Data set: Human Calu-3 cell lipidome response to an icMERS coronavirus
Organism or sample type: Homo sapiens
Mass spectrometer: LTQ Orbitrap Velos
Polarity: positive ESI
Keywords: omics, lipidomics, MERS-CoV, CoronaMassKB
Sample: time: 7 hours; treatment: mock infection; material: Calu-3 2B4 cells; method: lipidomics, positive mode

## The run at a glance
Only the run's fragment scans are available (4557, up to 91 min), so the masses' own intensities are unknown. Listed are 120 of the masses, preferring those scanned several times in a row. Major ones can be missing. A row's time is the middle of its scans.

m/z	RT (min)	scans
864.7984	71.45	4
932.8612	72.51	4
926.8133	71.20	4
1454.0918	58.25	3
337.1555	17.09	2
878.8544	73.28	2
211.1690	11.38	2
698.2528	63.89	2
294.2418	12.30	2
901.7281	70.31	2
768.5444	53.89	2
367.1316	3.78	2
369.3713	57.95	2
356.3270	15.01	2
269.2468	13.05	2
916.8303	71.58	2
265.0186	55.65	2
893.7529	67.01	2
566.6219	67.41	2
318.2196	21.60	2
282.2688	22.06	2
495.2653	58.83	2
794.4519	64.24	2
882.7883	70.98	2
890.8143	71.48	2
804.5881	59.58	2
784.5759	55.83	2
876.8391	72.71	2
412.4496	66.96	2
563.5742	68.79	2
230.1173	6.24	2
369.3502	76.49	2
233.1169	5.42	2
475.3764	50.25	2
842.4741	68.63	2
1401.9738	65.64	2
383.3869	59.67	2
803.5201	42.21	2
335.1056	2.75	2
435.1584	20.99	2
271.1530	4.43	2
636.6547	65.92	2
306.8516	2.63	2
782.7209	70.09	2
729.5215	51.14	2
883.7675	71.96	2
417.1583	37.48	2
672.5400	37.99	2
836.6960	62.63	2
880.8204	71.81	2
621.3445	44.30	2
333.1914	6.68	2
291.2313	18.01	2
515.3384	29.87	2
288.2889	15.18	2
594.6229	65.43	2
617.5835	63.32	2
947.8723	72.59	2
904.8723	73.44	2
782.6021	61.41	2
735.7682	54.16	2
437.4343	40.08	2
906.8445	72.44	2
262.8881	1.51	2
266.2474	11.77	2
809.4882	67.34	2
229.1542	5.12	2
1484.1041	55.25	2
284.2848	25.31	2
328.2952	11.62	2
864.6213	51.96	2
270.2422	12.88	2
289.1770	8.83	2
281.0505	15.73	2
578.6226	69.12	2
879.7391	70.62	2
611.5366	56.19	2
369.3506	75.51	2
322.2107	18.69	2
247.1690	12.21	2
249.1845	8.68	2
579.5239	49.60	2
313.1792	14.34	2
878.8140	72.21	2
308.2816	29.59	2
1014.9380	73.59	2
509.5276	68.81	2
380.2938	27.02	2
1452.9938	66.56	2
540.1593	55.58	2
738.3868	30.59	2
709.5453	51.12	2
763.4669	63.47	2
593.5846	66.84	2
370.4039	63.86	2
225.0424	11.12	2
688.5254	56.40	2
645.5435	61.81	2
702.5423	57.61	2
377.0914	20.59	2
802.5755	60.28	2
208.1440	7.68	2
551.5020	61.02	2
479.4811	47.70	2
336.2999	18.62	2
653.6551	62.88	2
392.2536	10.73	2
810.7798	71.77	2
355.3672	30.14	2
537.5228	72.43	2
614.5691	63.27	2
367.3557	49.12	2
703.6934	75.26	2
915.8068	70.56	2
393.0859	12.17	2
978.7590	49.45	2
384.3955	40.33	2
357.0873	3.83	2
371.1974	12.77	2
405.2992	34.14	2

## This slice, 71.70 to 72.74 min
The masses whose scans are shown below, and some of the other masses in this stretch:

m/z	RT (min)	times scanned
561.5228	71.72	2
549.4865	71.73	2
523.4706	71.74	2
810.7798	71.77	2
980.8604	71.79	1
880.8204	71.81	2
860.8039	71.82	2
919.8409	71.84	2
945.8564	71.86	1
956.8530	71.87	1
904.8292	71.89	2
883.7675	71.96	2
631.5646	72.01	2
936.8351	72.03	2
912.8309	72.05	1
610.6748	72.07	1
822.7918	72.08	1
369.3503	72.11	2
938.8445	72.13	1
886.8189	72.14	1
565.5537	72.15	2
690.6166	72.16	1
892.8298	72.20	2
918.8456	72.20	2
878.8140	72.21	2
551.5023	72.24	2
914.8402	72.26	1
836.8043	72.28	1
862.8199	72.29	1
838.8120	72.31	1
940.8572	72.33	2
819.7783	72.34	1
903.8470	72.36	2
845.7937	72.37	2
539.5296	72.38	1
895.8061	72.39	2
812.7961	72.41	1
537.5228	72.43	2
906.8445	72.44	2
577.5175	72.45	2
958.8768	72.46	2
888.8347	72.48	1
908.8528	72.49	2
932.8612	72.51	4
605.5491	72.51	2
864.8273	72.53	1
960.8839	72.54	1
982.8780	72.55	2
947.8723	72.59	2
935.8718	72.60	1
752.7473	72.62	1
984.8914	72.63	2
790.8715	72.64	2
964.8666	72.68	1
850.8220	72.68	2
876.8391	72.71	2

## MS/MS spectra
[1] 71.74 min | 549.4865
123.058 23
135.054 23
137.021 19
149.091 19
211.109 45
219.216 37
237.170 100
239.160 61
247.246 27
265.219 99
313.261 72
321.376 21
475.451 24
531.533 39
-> Composition C35H65O4+; not identified further. This scan alone may not settle the call.

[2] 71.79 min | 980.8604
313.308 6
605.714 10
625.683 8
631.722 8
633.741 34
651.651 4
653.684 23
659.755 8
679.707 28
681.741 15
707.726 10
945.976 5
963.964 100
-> Ion formula probably C63H114NO6+. This scan alone may not settle the call.

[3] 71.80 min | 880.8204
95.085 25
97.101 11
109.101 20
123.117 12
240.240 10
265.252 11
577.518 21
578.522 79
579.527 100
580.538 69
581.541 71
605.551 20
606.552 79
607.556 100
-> Ion formula probably C55H108NO6+. What was isolated is the M+2 isotope of that ion.

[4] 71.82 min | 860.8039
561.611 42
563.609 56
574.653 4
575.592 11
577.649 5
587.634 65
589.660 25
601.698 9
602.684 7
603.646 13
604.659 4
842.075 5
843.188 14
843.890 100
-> Ion formula probably C55H106NO5+. This scan alone may not settle the call.

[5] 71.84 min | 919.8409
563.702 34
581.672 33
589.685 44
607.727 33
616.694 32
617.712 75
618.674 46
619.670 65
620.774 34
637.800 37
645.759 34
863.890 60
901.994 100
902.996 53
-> Ion formula probably C57H111N2O6+. This ion alone may not settle the call.

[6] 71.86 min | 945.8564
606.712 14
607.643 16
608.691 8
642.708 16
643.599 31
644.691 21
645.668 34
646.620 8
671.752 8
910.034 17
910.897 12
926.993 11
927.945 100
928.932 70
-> Ion formula probably C59H113N2O6+. This ion alone may not settle the call. Some main peaks are unassigned, so the spectrum may be mixed.

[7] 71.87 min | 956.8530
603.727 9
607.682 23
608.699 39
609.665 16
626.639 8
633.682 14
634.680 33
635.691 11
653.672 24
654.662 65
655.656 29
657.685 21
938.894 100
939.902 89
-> Ion formula probably C61H112NO6+. What was isolated is the M+2 isotope of that ion.

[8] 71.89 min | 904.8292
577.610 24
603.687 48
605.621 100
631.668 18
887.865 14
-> Ion formula probably C57H110NO6+.

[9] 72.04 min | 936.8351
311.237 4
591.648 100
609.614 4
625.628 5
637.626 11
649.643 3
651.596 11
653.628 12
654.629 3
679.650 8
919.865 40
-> Ion formula probably C61H110NO5+. This scan alone may not settle the call.

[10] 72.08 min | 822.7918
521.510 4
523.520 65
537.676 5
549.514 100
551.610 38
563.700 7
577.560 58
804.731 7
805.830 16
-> Ion formula probably C52H104NO5+. This scan alone may not settle the call.

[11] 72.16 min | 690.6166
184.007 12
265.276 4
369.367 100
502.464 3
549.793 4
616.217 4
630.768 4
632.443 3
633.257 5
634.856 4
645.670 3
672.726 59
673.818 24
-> Ion formula probably C47H80NO2+. This scan alone may not settle the call. Some main peaks are unassigned, so the spectrum may be mixed.

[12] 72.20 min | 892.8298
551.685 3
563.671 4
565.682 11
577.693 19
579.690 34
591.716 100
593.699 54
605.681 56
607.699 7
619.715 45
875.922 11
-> Ion formula probably C56H110NO6+.

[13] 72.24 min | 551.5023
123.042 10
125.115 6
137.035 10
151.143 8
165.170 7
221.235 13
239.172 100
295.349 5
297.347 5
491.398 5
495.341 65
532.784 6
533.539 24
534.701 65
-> Composition C35H67O4+; not identified further. This scan alone may not settle the call.

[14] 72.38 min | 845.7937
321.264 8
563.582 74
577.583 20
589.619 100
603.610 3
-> Ion formula probably C55H105O5+. This scan alone may not settle the call. Some main peaks are unassigned, so the spectrum may be mixed.

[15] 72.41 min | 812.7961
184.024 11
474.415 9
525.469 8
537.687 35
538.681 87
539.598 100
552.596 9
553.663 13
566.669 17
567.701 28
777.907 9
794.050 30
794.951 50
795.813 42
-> Ion formula probably C51H104NO5+. What was isolated is the M+2 isotope of that ion.

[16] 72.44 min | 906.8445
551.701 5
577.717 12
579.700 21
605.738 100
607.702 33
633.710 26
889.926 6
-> Ion formula probably C57H112NO6+. This scan alone may not settle the call.

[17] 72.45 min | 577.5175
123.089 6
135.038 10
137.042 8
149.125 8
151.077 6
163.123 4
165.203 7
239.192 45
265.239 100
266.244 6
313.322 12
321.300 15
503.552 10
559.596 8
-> Composition C37H69O4+; not identified further. This scan alone may not settle the call. Some main peaks are unassigned, so the spectrum may be mixed.

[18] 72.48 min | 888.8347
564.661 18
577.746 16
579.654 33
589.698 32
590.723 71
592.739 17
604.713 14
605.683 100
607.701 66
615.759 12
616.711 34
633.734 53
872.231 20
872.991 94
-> Ion formula probably C57H110NO5+. This scan alone may not settle the call.

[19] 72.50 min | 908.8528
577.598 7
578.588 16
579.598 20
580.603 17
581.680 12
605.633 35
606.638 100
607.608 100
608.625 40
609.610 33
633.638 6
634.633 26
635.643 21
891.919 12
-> Ion formula probably C57H112NO6+. What was isolated is the M+2 isotope of that ion.

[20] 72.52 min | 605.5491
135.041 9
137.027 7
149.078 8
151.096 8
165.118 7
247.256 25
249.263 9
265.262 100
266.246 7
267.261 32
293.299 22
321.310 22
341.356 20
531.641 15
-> Composition C39H73O4+; not identified further. This scan alone may not settle the call. Some main peaks are unassigned, so the spectrum may be mixed.

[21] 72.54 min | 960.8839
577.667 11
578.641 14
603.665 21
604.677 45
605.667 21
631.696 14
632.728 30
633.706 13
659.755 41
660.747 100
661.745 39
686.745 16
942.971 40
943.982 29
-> Composition C61H116NO6+; not identified further. What was isolated is the M+2 isotope of that ion.

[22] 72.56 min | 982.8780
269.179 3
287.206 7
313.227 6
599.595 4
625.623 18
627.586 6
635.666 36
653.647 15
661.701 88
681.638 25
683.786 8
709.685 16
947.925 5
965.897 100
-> Ion formula probably C63H116NO6+.

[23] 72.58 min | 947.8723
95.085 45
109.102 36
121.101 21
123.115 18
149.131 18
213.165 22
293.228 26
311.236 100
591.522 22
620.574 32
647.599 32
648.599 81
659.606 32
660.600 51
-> Ion formula probably C59H115N2O6+. This ion alone may not settle the call.
Assigned peaks:
95.085 = C7H11+
109.102 = C8H13+
121.101 = C9H13+
149.131 = C11H17+
311.236 = C22H31O+
591.522 = C37H69NO4+•
647.599 = C42H79O4+
659.606 = C42H79N2O3+

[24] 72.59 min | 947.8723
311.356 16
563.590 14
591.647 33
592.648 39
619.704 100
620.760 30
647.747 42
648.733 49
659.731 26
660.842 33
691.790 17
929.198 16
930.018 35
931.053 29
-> Ion formula probably C59H115N2O6+. This ion alone may not settle the call.

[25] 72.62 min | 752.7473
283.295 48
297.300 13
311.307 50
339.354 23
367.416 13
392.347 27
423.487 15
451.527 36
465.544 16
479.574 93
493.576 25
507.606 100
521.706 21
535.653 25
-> Ion formula probably C48H98NO4+. This scan alone may not settle the call.

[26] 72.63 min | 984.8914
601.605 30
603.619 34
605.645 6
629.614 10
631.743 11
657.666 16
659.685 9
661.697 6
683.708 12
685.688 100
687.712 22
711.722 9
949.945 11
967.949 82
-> Ion formula probably C63H118NO6+.

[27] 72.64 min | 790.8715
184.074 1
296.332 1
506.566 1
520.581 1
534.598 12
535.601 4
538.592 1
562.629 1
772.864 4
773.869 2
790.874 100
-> Tentatively N,N-dioctadecyloctadecan-1-amine oxide, CCCCCCCCCCCCCCCCCC[N+]([O-])(CCCCCCCCCCCCCCCCCC)CCCCCCCCCCCCCCCCCC or a related isomer (C54H111NO, [M+H]+).
Assigned peaks:
296.332 = C20H42N+
506.566 = C35H72N+
520.581 = C36H74N+
534.598 = C37H76N+
538.592 = C36H76NO+
562.629 = C39H80N+
772.864 = C54H110N+
790.874 = C54H112NO+ (precursor)

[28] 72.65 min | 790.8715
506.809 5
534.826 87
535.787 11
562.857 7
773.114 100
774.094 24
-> Ion formula probably C54H112NO+. This scan alone may not settle the call.

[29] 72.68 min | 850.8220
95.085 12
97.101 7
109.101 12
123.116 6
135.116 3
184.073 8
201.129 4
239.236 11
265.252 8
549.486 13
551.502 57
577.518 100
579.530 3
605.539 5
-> Ion formula probably C54H108NO5+. This scan alone may not settle the call.

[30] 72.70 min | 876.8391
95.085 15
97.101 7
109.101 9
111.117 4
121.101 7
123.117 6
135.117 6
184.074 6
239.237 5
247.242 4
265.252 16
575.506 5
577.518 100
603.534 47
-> By mass alone: 135.117 C10H15+, 123.117 C9H15+, 121.101 C9H13+, 109.101 C8H13+, 97.101 C7H13+, 95.085 C7H11+.

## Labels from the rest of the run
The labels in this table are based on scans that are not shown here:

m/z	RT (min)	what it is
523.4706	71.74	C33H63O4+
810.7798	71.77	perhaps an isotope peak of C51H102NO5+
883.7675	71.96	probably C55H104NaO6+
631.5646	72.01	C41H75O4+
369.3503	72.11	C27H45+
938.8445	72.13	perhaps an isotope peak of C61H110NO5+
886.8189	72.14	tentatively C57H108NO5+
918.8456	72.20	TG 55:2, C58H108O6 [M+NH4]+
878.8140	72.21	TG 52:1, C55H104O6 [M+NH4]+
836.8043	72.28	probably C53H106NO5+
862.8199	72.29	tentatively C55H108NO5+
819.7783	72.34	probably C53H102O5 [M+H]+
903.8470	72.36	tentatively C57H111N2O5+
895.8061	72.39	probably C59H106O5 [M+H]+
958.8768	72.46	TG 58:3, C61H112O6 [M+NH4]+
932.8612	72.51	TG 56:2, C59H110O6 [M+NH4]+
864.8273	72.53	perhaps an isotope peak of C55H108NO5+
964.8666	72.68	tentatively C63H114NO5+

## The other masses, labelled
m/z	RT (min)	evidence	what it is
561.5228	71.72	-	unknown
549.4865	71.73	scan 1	probably C35H65O4+
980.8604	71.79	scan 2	tentatively C63H114NO6+
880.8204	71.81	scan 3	perhaps an isotope peak of C55H108NO6+
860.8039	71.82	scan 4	tentatively C55H106NO5+
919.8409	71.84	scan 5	tentatively C57H111N2O6+
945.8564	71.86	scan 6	tentatively C59H113N2O6+ (the spectrum may be mixed)
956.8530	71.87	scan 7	perhaps an isotope peak of C61H112NO6+
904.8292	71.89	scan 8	tentatively C57H110NO6+
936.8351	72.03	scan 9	tentatively C61H110NO5+
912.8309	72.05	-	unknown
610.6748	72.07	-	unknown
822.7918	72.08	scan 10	tentatively C52H104NO5+
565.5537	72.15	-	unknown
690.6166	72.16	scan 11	tentatively C47H80NO2+ (the spectrum may be mixed)
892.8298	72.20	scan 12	tentatively C56H110NO6+
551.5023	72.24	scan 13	probably C35H67O4+
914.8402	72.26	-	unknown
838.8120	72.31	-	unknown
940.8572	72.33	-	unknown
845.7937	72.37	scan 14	tentatively C55H105O5+ (the spectrum may be mixed)
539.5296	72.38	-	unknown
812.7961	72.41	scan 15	perhaps an isotope peak of C51H104NO5+
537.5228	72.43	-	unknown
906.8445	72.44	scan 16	tentatively C57H112NO6+
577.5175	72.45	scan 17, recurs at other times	probably C37H69O4+ (the spectrum may be mixed) (perhaps background, or a peak's tail)
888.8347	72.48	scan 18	tentatively C57H110NO5+
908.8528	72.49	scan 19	perhaps an isotope peak of C57H112NO6+
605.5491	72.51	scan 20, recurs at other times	probably C39H73O4+ (the spectrum may be mixed) (perhaps background, or a peak's tail)
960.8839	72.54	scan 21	perhaps an isotope peak of C61H116NO6+
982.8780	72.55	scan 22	tentatively C63H116NO6+
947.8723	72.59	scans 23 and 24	tentatively C59H115N2O6+
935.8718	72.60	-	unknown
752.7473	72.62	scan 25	tentatively C48H98NO4+
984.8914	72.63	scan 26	tentatively C63H118NO6+
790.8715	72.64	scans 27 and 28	tentatively N,N-dioctadecyloctadecan-1-amine oxide or an isomer, C54H111NO [M+H]+, usually a lab contaminant
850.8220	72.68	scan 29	tentatively C54H108NO5+
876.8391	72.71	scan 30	unknown